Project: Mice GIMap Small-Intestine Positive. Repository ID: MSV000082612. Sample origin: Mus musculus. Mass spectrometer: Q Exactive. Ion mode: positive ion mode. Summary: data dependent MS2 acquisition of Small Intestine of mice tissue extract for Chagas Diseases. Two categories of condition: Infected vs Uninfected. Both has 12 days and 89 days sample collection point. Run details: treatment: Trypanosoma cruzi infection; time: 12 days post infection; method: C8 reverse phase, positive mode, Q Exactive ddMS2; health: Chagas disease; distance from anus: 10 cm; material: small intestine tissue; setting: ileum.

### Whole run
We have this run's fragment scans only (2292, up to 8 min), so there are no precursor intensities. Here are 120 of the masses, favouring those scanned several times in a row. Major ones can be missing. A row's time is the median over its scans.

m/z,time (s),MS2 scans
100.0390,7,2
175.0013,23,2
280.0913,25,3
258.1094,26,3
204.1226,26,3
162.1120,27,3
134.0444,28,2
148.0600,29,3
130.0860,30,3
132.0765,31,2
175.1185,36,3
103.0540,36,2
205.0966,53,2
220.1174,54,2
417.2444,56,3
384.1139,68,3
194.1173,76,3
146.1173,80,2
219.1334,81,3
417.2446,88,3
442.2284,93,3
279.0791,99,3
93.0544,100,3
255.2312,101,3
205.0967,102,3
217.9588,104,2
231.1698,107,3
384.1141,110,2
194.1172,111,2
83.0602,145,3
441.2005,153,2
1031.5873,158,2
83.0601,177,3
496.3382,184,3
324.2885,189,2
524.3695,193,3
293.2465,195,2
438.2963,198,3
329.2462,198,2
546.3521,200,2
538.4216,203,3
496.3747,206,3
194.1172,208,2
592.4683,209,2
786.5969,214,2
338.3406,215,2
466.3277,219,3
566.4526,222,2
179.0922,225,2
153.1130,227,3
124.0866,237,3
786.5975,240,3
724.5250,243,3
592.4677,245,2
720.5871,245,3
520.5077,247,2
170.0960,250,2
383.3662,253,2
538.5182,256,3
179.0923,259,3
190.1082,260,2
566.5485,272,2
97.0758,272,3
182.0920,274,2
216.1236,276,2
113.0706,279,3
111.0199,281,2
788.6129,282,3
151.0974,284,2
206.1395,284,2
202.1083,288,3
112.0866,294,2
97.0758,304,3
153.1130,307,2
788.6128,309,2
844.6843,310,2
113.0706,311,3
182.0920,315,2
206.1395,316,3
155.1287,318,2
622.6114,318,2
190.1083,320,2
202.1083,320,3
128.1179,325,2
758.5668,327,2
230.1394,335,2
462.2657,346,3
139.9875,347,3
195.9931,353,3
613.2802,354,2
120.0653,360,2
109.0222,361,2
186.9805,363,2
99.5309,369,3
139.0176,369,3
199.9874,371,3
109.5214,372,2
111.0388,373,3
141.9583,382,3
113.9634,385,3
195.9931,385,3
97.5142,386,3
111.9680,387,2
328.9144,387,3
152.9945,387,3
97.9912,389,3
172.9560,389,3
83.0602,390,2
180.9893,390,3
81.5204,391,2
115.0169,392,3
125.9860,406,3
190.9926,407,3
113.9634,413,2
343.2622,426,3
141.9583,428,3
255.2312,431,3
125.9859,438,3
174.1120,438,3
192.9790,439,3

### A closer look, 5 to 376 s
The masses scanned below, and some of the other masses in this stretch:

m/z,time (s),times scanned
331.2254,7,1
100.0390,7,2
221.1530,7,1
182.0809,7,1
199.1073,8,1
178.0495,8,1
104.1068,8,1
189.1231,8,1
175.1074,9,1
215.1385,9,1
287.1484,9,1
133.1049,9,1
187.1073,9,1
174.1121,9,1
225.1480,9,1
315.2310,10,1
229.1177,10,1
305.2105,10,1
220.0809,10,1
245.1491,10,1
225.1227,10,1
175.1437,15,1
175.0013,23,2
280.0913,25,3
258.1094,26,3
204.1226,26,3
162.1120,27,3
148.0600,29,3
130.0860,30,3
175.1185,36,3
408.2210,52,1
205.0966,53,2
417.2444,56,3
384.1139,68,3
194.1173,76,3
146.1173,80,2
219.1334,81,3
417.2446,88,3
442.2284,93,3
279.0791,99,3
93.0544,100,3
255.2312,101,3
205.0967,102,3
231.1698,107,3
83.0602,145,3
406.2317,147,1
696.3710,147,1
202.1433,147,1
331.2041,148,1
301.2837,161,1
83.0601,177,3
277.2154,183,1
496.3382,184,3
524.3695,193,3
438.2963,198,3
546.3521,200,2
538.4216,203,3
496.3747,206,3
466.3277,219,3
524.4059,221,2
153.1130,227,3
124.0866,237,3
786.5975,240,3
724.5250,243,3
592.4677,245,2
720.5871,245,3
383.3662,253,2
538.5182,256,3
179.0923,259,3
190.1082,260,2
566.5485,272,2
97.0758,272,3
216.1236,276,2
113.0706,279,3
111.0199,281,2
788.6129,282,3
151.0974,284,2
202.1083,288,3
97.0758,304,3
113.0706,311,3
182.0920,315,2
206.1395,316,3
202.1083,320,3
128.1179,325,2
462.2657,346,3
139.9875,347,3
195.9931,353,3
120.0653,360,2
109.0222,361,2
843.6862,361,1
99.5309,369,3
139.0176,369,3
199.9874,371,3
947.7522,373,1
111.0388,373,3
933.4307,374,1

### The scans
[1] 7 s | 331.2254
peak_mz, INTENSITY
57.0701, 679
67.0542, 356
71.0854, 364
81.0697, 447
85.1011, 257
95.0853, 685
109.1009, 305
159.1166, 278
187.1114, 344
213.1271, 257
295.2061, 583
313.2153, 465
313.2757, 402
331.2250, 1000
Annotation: Composition C21H31O3+; not identified further. Confidence 1.00.
Structure candidates, most likely first: CC(=O)C1(O)CCC2C3CCC4CC(O)CCC4(C)C3C(=O)CC21C as [M+H-H2O]+: 15%; CC(=O)C1CCC2(O)C3CC=C4CC(O)CCC4(C)C3CC(O)C12C as [M+H-H2O]+: 5%; CC12CCC(O)CC1CCC1C2C(O)CC2(C)C1CCC2(O)C(=O)CO as [M+H-2H2O]+: 4%; none of these: 76%
Peak formulas, by exact mass: 331.2250 C21H31O3+ (precursor); 313.2153 C21H29O2+ (loss of H2O); 213.1271 C15H17O+; 187.1114 C13H15O+; 159.1166 C12H15+; 109.1009 C8H13+; 95.0853 C7H11+; 85.1011 C6H13+; 81.0697 C6H9+; 71.0854 C5H11+; 67.0542 C5H7+; 57.0701 C4H9+

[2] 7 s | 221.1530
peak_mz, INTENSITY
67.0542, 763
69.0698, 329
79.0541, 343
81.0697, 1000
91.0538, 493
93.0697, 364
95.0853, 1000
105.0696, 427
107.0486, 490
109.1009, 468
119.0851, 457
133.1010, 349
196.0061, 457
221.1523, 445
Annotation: Composition C14H21O2+; not identified further. Confidence 1.00.
Peak formulas, by exact mass: 221.1523 C14H21O2+ (precursor); 133.1010 C10H13+ (loss of C4H8O2); 119.0851 C9H11+; 109.1009 C8H13+; 107.0486 C7H7O+; 105.0696 C8H9+; 95.0853 C7H11+; 93.0697 C7H9+; 91.0538 C7H7+; 81.0697 C6H9+; 79.0541 C6H7+; 69.0698 C5H9+; 67.0542 C5H7+

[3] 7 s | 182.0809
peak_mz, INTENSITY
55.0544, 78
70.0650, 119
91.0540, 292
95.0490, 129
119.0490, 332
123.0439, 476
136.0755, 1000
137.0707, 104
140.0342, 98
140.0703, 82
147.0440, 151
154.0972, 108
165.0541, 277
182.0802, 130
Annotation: Composition C9H12NO3+; not identified further. Confidence 1.00. Likely class: Carboxylic acids and derivatives.
Peak formulas, by exact mass: 182.0802 C9H12NO3+ (precursor); 165.0541 C9H9O3+ (loss of NH3); 147.0440 C9H7O2+ (loss of H2O + NH3); 140.0703 C7H10NO2+ (loss of C2H2O); 140.0342 C6H6NO3+ (loss of C3H6); 136.0755 C8H10NO+ (loss of CH2O2); 123.0439 C7H7O2+ (loss of C2H5NO); 119.0490 C8H7O+ (loss of CH5NO2); 95.0490 C6H7O+ (loss of C3H5NO2); 91.0540 C7H7+ (loss of C2H5NO3); 70.0650 C4H8N+; 55.0544 C4H7+

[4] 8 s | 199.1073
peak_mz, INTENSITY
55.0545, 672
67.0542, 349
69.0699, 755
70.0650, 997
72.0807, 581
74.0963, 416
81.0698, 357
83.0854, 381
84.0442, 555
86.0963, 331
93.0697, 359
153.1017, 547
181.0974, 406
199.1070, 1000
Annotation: Composition C9H15N2O3+; not identified further. Confidence 0.99.
Peak formulas, by exact mass: 199.1070 C9H15N2O3+ (precursor); 181.0974 C9H13N2O2+ (loss of H2O); 153.1017 C8H13N2O+ (loss of CH2O2); 93.0697 C7H9+; 86.0963 C5H12N+; 84.0442 C4H6NO+; 83.0854 C6H11+; 81.0698 C6H9+; 74.0963 C4H12N+; 72.0807 C4H10N+; 70.0650 C4H8N+; 69.0699 C5H9+; 67.0542 C5H7+; 55.0545 C4H7+

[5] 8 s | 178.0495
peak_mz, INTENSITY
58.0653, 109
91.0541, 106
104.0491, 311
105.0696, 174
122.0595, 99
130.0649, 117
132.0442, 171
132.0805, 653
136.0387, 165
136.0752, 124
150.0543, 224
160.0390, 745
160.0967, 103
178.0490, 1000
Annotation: Composition C9H8NO3+; not identified further. Confidence 0.99.
Peak formulas, by exact mass: 178.0490 C9H8NO3+ (precursor); 160.0390 C9H6NO2+ (loss of H2O); 150.0543 C8H8NO2+ (loss of CO); 136.0387 C7H6NO2+ (loss of C2H2O); 132.0442 C8H6NO+ (loss of CH2O2); 122.0595 C7H8NO+ (loss of C2O2); 104.0491 C7H6N+ (loss of C2H2O3); 91.0541 C7H7+ (loss of C2HNO3)

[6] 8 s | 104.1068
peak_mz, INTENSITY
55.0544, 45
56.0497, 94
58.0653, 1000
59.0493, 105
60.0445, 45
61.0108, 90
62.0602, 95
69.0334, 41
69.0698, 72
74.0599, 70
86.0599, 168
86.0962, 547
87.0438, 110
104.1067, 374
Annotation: Composition C5H14NO+; not identified further. Confidence 1.00.
Peak formulas, by exact mass: 104.1067 C5H14NO+ (precursor); 86.0962 C5H12N+ (loss of H2O); 74.0599 C3H8NO+ (loss of C2H6); 69.0698 C5H9+ (loss of H2O + NH3); 62.0602 C2H8NO+ (loss of C3H6); 60.0445 C2H6NO+ (loss of C3H8); 59.0493 C3H7O+ (loss of C2H7N); 58.0653 C3H8N+ (loss of C2H6O); 56.0497 C3H6N+; 55.0544 C4H7+

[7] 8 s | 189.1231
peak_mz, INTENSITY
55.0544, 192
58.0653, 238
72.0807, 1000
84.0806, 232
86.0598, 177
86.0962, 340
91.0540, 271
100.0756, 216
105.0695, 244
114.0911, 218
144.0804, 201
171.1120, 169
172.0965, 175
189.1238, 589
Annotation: Composition C8H17N2O3+; not identified further. Confidence 1.00.
Peak formulas, by exact mass: 189.1238 C8H17N2O3+ (precursor); 172.0965 C8H14NO3+ (loss of NH3); 171.1120 C8H15N2O2+ (loss of H2O); 114.0911 C6H12NO+ (loss of C2H5NO2); 100.0756 C5H10NO+ (loss of C3H7NO2); 91.0540 C7H7+; 86.0962 C5H12N+; 86.0598 C4H8NO+; 84.0806 C5H10N+; 72.0807 C4H10N+; 58.0653 C3H8N+; 55.0544 C4H7+

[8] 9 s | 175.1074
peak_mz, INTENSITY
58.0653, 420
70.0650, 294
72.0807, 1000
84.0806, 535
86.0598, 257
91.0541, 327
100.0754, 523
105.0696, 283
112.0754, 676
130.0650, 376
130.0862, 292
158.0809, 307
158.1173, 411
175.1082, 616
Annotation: Likely formula C7H14N2O3 ([M+H]+, ion C7H15N2O3+). Confidence 0.71.
Structure candidates for C7H14N2O3 [M+H]+, most likely first: Theanine, CCNC(=O)CCC(N)C(=O)O: 8%; N-Alpha-Acetyl-Ornithine, CC(=O)NC(CCCN)C(=O)O: 3%; none of these: 89%
Peak formulas, by exact mass: 175.1082 C7H15N2O3+ (precursor); 158.0809 C7H12NO3+ (loss of NH3); 130.0862 C6H12NO2+ (loss of CH3NO); 112.0754 C6H10NO+ (loss of CH5NO2); 100.0754 C5H10NO+ (loss of C2H5NO2); 86.0598 C4H8NO+ (loss of C3H7NO2); 84.0806 C5H10N+ (loss of C2H5NO3); 72.0807 C4H10N+; 70.0650 C4H8N+; 58.0653 C3H8N+

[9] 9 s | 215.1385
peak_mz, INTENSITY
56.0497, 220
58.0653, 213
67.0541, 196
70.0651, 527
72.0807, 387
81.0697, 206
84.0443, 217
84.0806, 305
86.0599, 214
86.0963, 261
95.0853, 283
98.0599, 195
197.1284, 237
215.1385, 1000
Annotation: Likely formula C10H18N2O3 ([M+H]+, ion C10H19N2O3+). Confidence 0.83. Likely class: Carboxylic acids and derivatives.
Peak formulas, by exact mass: 215.1385 C10H19N2O3+ (precursor); 197.1284 C10H17N2O2+ (loss of H2O); 98.0599 C5H8NO+; 95.0853 C7H11+; 86.0963 C5H12N+; 86.0599 C4H8NO+; 84.0806 C5H10N+; 84.0443 C4H6NO+; 81.0697 C6H9+; 72.0807 C4H10N+; 70.0651 C4H8N+; 67.0541 C5H7+; 58.0653 C3H8N+; 56.0497 C3H6N+

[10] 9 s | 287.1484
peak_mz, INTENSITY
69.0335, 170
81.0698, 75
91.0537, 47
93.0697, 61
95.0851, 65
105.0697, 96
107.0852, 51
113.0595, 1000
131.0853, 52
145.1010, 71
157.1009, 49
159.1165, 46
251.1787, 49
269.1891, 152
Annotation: [M+H]+ of C14H22O6; a weak lead is C=C(C)C(=O)OCCOCCOCCOC(=O)C(=C)C or something close to it. Confidence 0.51.
Structure candidates for C14H22O6 [M+H]+, most likely first: C=C(C)C(=O)OCCOCCOCCOC(=O)C(=C)C: 42%; none of these: 58%
Peak formulas, by exact mass: 159.1165 C12H15+; 157.1009 C12H13+; 145.1010 C11H13+; 131.0853 C10H11+; 113.0595 C6H9O2+; 107.0852 C8H11+; 105.0697 C8H9+; 95.0851 C7H11+; 93.0697 C7H9+; 91.0537 C7H7+; 81.0698 C6H9+; 69.0335 C4H5O+

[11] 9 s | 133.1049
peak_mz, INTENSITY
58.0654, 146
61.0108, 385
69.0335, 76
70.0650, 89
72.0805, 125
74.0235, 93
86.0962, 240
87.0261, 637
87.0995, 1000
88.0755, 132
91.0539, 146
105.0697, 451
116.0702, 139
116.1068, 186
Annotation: Composition C6H14NO2+; not identified further. What was isolated is the M+1 isotope of that ion.

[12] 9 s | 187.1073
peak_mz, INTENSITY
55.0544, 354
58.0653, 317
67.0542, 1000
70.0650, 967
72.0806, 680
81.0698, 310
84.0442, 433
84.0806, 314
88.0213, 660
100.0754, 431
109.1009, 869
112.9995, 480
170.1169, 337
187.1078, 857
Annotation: Tentative composition C8H15N2O3+. Confidence 0.85.
Peak formulas, by exact mass: 187.1078 C8H15N2O3+ (precursor); 100.0754 C5H10NO+ (loss of C3H5NO2); 84.0806 C5H10N+; 84.0442 C4H6NO+; 81.0698 C6H9+; 72.0806 C4H10N+; 70.0650 C4H8N+; 67.0542 C5H7+; 58.0653 C3H8N+; 55.0544 C4H7+

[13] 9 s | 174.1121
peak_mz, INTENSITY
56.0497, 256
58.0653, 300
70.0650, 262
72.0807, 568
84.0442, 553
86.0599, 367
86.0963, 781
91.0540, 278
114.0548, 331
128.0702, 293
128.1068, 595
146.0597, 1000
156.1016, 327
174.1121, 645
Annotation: Likely formula C8H15NO3 ([M+H]+, ion C8H16NO3+). Confidence 0.71.
Peak formulas, by exact mass: 174.1121 C8H16NO3+ (precursor); 156.1016 C8H14NO2+ (loss of H2O); 128.1068 C7H14NO+ (loss of CH2O2); 128.0702 C6H10NO2+ (loss of C2H6O); 114.0548 C5H8NO2+ (loss of C3H8O); 91.0540 C7H7+; 86.0963 C5H12N+ (loss of C3H4O3); 86.0599 C4H8NO+ (loss of C4H8O2); 84.0442 C4H6NO+ (loss of C4H10O2); 72.0807 C4H10N+; 70.0650 C4H8N+; 58.0653 C3H8N+; 56.0497 C3H6N+

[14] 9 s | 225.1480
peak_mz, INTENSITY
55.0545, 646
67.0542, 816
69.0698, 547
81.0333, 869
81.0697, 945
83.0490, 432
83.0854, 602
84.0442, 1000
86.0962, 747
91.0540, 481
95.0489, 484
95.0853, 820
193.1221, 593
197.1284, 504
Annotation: Neutral losses: CH4O to 193.1221. Small ions: 95.0853 C7H11+, 95.0489 C6H7O+, 91.0540 C7H7+, 86.0962 C5H12N+, 83.0854 C6H11+, 83.0490 C5H7O+, 81.0697 C6H9+, 81.0333 C5H5O+, 69.0698 C5H9+, 67.0542 C5H7+, 55.0545 C4H7+. Possible markers: 91.0540 (benzyl or tropylium), 86.0962 (leucine or isoleucine immonium).

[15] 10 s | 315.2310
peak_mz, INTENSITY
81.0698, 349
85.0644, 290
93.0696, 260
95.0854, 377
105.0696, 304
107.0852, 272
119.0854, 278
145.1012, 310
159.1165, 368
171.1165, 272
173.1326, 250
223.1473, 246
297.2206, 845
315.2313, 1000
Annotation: Neutral losses: H2O to 297.2206. Small ions: 173.1326 C13H17+, 171.1165 C13H15+, 159.1165 C12H15+, 145.1012 C11H13+, 119.0854 C9H11+, 107.0852 C8H11+, 105.0696 C8H9+, 95.0854 C7H11+, 93.0696 C7H9+, 85.0644 C5H9O+, 81.0698 C6H9+.

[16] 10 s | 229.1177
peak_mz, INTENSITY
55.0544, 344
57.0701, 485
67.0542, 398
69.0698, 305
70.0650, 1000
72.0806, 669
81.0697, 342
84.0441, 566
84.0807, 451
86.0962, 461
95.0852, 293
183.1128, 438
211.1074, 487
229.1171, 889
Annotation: Likely formula C10H16N2O4 ([M+H]+, ion C10H17N2O4+). Confidence 0.82.
Peak formulas, by exact mass: 229.1171 C10H17N2O4+ (precursor); 211.1074 C10H15N2O3+ (loss of H2O); 183.1128 C9H15N2O2+ (loss of CH2O2); 95.0852 C7H11+; 86.0962 C5H12N+; 84.0807 C5H10N+; 84.0441 C4H6NO+; 81.0697 C6H9+; 72.0806 C4H10N+; 70.0650 C4H8N+; 69.0698 C5H9+; 67.0542 C5H7+; 57.0701 C4H9+; 55.0544 C4H7+

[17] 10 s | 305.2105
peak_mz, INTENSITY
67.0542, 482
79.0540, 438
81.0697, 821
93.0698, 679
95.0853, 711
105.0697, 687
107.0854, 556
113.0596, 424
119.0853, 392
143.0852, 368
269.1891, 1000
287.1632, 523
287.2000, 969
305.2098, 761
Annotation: Composition C19H29O3+; not identified further. Confidence 0.99.
Structure candidates for C19H28O3 [M+H]+, most likely first: CC12CC(O)C(O)CC1=CC=C1C2CCC2(C)C(O)CCC12: 20%; CC12CCC3C(C(O)C=C4CC(O)CCC43C)C1CC=C2O: 19%; CC12CCCC1C1=CC=C3CC(O)(O)C(O)CC3(C)C1CC2: 4%; CC12CCC3C(CC(=O)C4=CC(O)CCC43C)C1CC(O)C2: 4%; none of these: 53%
Peak formulas, by exact mass: 305.2098 C19H29O3+ (precursor); 287.2000 C19H27O2+ (loss of H2O); 269.1891 C19H25O+ (loss of 2 H2O); 143.0852 C11H11+; 119.0853 C9H11+; 113.0596 C6H9O2+; 107.0854 C8H11+; 105.0697 C8H9+; 95.0853 C7H11+; 93.0698 C7H9+; 81.0697 C6H9+; 79.0540 C6H7+; 67.0542 C5H7+

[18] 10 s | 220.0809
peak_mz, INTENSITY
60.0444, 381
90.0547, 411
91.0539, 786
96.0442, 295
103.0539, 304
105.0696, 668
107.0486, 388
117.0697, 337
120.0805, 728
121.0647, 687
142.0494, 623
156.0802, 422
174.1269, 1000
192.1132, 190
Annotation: Composition C8H14NO6+; not identified further.

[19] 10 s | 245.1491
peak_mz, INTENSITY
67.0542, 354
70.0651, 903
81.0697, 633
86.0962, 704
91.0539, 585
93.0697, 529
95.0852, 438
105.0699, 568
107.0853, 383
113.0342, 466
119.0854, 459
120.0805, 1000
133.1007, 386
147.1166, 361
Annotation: Tentative composition C11H21N2O4+. Confidence 0.80.
Peak formulas, by exact mass: 133.1007 C10H13+; 120.0805 C8H10N+; 119.0854 C9H11+; 113.0342 C4H5N2O2+; 107.0853 C8H11+; 105.0699 C8H9+; 95.0852 C7H11+; 93.0697 C7H9+; 91.0539 C7H7+; 86.0962 C5H12N+; 81.0697 C6H9+; 70.0651 C4H8N+; 67.0542 C5H7+

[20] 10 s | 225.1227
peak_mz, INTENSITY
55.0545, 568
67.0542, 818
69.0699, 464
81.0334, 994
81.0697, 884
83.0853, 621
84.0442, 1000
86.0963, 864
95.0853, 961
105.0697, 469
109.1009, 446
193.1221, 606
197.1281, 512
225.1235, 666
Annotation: Likely formula C11H16N2O3 ([M+H]+, ion C11H17N2O3+). Confidence 0.71.
Structure candidates for C11H16N2O3 [M+H]+, most likely first: Butalbital, C=CCC1(CC(C)C)C(=O)NC(=O)NC1=O: 11%; none of these: 89%
Peak formulas, by exact mass: 225.1235 C11H17N2O3+ (precursor); 197.1281 C10H17N2O2+ (loss of CO); 109.1009 C8H13+; 105.0697 C8H9+; 95.0853 C7H11+; 86.0963 C5H12N+; 84.0442 C4H6NO+; 83.0853 C6H11+; 81.0697 C6H9+; 81.0334 C5H5O+; 69.0699 C5H9+; 67.0542 C5H7+; 55.0545 C4H7+

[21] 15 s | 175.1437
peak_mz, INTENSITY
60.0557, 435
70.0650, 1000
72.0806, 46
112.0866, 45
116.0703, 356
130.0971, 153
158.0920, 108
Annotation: Composition C8H19N2O2+; not identified further. Confidence 1.00. Likely class: Carboxylic acids and derivatives.
Peak formulas, by exact mass: 116.0703 C5H10NO2+ (loss of C3H9N); 72.0806 C4H10N+; 70.0650 C4H8N+

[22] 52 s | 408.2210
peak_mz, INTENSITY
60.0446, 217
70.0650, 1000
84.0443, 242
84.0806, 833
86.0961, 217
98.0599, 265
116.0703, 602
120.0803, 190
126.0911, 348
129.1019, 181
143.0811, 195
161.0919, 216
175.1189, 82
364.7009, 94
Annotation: Small ions: 161.0919 C6H13N2O3+, 143.0811 C6H11N2O2+, 129.1019 C6H13N2O+, 126.0911 C7H12NO+, 120.0803 C8H10N+, 116.0703 C5H10NO2+, 98.0599 C5H8NO+, 86.0961 C5H12N+, 84.0806 C5H10N+, 84.0443 C4H6NO+, 70.0650 C4H8N+, 60.0446 C2H6NO+. Possible markers: 120.0803 (phenylalanine immonium), 86.0961 (leucine or isoleucine immonium), 84.0806 (lysine or pipecolate immonium).

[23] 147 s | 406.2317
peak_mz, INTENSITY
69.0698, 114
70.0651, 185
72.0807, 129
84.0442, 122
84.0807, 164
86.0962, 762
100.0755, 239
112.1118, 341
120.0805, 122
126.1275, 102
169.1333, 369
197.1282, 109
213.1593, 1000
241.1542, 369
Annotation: Likely formula C21H31N3O5 ([M+H]+, ion C21H32N3O5+). Confidence 0.97.
Peak formulas, by exact mass: 241.1542 C12H21N2O3+; 213.1593 C11H21N2O2+; 197.1282 C10H17N2O2+; 169.1333 C9H17N2O+; 126.1275 C8H16N+; 120.0805 C8H10N+; 112.1118 C7H14N+; 100.0755 C5H10NO+; 86.0962 C5H12N+; 84.0807 C5H10N+; 84.0442 C4H6NO+; 72.0807 C4H10N+; 70.0651 C4H8N+; 69.0698 C5H9+

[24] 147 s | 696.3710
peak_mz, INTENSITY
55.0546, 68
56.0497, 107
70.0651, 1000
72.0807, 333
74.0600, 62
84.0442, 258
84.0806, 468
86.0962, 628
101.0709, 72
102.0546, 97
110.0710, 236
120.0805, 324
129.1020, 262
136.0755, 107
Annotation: Small ions: 136.0755 C8H10NO+, 129.1020 C6H13N2O+, 120.0805 C8H10N+, 110.0710 C5H8N3+, 102.0546 C4H8NO2+, 101.0709 C4H9N2O+, 86.0962 C5H12N+, 84.0806 C5H10N+, 84.0442 C4H6NO+, 74.0600 C3H8NO+, 72.0807 C4H10N+, 70.0651 C4H8N+, 56.0497 C3H6N+, 55.0546 C4H7+. Possible markers: 120.0805 (phenylalanine immonium), 110.0710 (histidine immonium), 86.0962 (leucine or isoleucine immonium).

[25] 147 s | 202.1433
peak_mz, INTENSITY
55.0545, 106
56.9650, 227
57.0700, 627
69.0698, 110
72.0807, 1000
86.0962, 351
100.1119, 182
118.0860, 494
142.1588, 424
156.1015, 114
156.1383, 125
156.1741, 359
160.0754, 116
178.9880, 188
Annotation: Likely formula C10H19NO3 ([M+H]+, ion C10H20NO3+). Confidence 0.92.
Peak formulas, by exact mass: 156.1383 C9H18NO+ (loss of CH2O2); 156.1015 C8H14NO2+ (loss of C2H6O); 118.0860 C5H12NO2+ (loss of C5H8O); 100.1119 C6H14N+; 86.0962 C5H12N+; 72.0807 C4H10N+; 69.0698 C5H9+; 57.0700 C4H9+; 55.0545 C4H7+

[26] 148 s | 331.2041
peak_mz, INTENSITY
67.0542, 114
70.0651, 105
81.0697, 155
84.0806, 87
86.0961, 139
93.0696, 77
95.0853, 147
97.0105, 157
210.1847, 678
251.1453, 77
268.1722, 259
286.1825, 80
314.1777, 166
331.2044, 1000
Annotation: Likely formula C16H30N2O3S ([M+H]+, ion C16H31N2O3S+). Confidence 0.81.
Peak formulas, by exact mass: 331.2044 C16H31N2O3S+ (precursor); 314.1777 C16H28NO3S+ (loss of NH3); 286.1825 C15H28NO2S+ (loss of CH3NO); 268.1722 C15H26NOS+ (loss of CH5NO2); 251.1453 C15H23OS+; 210.1847 C13H24NO+; 97.0105 C5H5S+; 95.0853 C7H11+; 93.0696 C7H9+; 86.0961 C5H12N+; 84.0806 C5H10N+; 81.0697 C6H9+; 70.0651 C4H8N+; 67.0542 C5H7+

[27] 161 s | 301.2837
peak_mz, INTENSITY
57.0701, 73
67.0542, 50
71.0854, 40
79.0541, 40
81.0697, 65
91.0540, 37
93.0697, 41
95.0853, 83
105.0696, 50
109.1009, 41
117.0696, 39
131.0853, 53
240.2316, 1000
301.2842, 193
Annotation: [M+H]+ of C17H36N2O2; probably lauramidopropyl dimethylamine oxide, CCCCCCCCCCCC(=O)NCCC[N+](C)(C)[O-] or a near isomer. Confidence 0.73.
Peak formulas, by exact mass: 301.2842 C17H37N2O2+ (precursor); 240.2316 C15H30NO+ (loss of C2H7NO); 131.0853 C10H11+; 109.1009 C8H13+; 105.0696 C8H9+; 95.0853 C7H11+; 93.0697 C7H9+; 81.0697 C6H9+; 79.0541 C6H7+; 67.0542 C5H7+; 57.0701 C4H9+

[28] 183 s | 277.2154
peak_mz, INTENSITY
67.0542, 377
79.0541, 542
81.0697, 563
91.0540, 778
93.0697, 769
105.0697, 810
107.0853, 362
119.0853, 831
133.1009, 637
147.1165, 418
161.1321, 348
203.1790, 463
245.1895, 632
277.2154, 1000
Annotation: Composition C18H29O2+; not identified further. Confidence 0.97. Likely class: Fatty Acyls. This scan alone may not settle the call.
Peak formulas, by exact mass: 277.2154 C18H29O2+ (precursor); 245.1895 C17H25O+ (loss of CH4O); 203.1790 C15H23+ (loss of C3H6O2); 161.1321 C12H17+; 147.1165 C11H15+; 133.1009 C10H13+; 119.0853 C9H11+; 107.0853 C8H11+; 105.0697 C8H9+; 93.0697 C7H9+; 91.0540 C7H7+; 81.0697 C6H9+; 79.0541 C6H7+; 67.0542 C5H7+

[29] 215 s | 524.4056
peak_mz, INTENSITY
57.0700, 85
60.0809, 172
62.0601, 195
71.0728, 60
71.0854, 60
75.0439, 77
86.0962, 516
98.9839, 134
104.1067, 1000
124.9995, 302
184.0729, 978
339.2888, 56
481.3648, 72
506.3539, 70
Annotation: Likely formula C27H58NO6P ([M+H]+, ion C27H59NO6P+). Confidence 0.87. Likely class: Glycerophospholipids.
Peak formulas, by exact mass: 481.3648 C25H54O6P+ (loss of C2H5N); 184.0729 C5H15NO4P+; 124.9995 C2H6O4P+; 104.1067 C5H14NO+; 98.9839 H4O4P+; 86.0962 C5H12N+; 75.0439 C3H7O2+; 71.0854 C5H11+; 62.0601 C2H8NO+; 60.0809 C3H10N+; 57.0700 C4H9+

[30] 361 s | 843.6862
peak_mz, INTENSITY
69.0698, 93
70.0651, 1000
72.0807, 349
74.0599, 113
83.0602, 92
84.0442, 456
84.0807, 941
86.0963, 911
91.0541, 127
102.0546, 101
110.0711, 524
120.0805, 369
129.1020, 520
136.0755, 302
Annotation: Small ions: 136.0755 C8H10NO+, 129.1020 C6H13N2O+, 120.0805 C8H10N+, 110.0711 C5H8N3+, 102.0546 C4H8NO2+, 91.0541 C7H7+, 86.0963 C5H12N+, 84.0807 C5H10N+, 84.0442 C4H6NO+, 83.0602 C4H7N2+, 74.0599 C3H8NO+, 72.0807 C4H10N+, 70.0651 C4H8N+, 69.0698 C5H9+. Possible markers: 136.0755 (tyrosine immonium), 120.0805 (phenylalanine immonium), 110.0711 (histidine immonium).

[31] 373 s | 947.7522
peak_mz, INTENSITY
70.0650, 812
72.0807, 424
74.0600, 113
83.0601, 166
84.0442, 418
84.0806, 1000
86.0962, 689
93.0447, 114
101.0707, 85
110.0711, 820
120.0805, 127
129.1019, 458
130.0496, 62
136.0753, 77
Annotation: Small ions: 136.0753 C8H10NO+, 130.0496 C5H8NO3+, 129.1019 C6H13N2O+, 120.0805 C8H10N+, 110.0711 C5H8N3+, 101.0707 C4H9N2O+, 93.0447 C5H5N2+, 86.0962 C5H12N+, 84.0806 C5H10N+, 84.0442 C4H6NO+, 83.0601 C4H7N2+, 74.0600 C3H8NO+, 72.0807 C4H10N+, 70.0650 C4H8N+. Possible markers: 110.0711 (histidine immonium), 86.0962 (leucine or isoleucine immonium), 84.0806 (lysine or pipecolate immonium).

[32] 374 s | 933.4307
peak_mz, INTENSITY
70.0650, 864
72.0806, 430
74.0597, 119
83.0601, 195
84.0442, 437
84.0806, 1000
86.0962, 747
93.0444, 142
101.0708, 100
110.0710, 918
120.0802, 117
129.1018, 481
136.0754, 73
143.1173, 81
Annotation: Small ions: 143.1173 C7H15N2O+, 136.0754 C8H10NO+, 129.1018 C6H13N2O+, 120.0802 C8H10N+, 110.0710 C5H8N3+, 101.0708 C4H9N2O+, 93.0444 C5H5N2+, 86.0962 C5H12N+, 84.0806 C5H10N+, 84.0442 C4H6NO+, 83.0601 C4H7N2+, 74.0597 C3H8NO+, 72.0806 C4H10N+, 70.0650 C4H8N+. Possible markers: 110.0710 (histidine immonium), 86.0962 (leucine or isoleucine immonium), 84.0806 (lysine or pipecolate immonium).

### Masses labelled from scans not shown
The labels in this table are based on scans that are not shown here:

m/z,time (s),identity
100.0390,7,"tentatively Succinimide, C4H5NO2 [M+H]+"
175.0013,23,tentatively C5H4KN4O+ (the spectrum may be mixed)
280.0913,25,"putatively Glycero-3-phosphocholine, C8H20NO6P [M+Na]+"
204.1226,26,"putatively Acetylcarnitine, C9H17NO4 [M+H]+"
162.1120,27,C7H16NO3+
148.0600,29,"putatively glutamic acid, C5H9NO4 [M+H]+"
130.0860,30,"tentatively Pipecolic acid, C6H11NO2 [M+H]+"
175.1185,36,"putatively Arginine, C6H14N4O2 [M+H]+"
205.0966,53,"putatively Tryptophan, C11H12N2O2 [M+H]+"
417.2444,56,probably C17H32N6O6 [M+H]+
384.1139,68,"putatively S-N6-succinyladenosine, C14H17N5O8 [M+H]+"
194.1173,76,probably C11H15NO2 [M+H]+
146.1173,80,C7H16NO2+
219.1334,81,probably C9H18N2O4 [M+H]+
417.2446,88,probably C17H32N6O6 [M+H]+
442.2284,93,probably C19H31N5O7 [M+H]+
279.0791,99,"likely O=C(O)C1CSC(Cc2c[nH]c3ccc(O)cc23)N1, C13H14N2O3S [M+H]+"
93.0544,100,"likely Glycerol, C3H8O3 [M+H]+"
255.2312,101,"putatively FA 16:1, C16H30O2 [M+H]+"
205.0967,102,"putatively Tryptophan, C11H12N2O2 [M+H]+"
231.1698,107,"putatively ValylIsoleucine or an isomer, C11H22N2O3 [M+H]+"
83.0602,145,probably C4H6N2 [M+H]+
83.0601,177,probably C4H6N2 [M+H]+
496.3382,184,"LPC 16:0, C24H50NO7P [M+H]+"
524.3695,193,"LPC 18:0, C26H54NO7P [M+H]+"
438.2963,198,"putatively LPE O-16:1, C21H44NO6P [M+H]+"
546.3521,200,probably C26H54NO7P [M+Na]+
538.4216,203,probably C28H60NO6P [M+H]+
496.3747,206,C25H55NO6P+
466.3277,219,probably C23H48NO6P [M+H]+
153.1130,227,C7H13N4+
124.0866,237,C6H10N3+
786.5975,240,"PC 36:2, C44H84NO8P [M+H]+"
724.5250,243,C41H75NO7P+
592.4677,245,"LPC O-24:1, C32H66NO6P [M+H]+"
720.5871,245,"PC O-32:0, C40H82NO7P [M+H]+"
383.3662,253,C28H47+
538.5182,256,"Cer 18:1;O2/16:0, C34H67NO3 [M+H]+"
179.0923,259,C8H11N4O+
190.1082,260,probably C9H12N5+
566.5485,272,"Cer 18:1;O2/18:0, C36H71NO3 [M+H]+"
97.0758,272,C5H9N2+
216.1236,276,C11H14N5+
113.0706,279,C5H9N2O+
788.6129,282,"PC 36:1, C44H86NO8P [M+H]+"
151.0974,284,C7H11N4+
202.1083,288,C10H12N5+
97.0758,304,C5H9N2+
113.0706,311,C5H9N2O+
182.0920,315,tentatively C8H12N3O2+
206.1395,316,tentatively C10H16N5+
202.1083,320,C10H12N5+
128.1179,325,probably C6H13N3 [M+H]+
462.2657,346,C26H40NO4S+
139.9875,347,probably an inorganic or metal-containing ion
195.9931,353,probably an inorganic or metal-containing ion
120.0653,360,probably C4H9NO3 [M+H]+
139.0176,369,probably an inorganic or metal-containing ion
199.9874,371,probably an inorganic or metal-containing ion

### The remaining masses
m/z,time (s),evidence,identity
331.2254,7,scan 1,C21H31O3+
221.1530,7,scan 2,C14H21O2+
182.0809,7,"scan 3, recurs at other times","C9H12NO3+ (perhaps background, or a peak's tail)"
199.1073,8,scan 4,C9H15N2O3+
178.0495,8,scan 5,C9H8NO3+
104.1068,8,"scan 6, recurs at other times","C5H14NO+ (perhaps background, or a peak's tail)"
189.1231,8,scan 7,C8H17N2O3+
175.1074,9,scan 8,probably C7H14N2O3 [M+H]+
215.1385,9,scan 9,probably C10H18N2O3 [M+H]+
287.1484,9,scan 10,"tentatively C=C(C)C(=O)OCCOCCOCCOC(=O)C(=C)C or an isomer, C14H22O6 [M+H]+, usually a lab contaminant"
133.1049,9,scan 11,perhaps an isotope peak of C6H14NO2+
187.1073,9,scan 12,tentatively C8H15N2O3+
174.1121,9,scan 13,probably C8H15NO3 [M+H]+
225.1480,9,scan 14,no label
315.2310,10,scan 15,no label
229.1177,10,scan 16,probably C10H16N2O4 [M+H]+
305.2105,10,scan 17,C19H29O3+
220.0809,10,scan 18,probably C8H14NO6+
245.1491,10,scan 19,tentatively C11H21N2O4+
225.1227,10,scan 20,probably C11H16N2O3 [M+H]+
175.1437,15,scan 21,C8H19N2O2+
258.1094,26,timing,probably [M+H]+ of the molecule that gives 280.0913 (putatively Glycero-3-phosphocholine)
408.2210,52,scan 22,no label
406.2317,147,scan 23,probably C21H31N3O5 [M+H]+
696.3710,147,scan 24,no label
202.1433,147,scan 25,probably C10H19NO3 [M+H]+
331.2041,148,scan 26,probably C16H30N2O3S [M+H]+
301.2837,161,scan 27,"likely lauramidopropyl dimethylamine oxide or an isomer, C17H36N2O2 [M+H]+, usually a lab contaminant"
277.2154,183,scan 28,probably C18H29O2+
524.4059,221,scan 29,probably C27H58NO6P [M+H]+
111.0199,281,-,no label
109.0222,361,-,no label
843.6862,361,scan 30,no label
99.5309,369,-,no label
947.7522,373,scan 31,no label
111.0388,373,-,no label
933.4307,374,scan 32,no label

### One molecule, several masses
- At 25 s, 2 masses probably come from one molecule, putatively Glycero-3-phosphocholine (C8H20NO6P): 280.0913 [M+Na]+ and 258.1094 [M+H]+.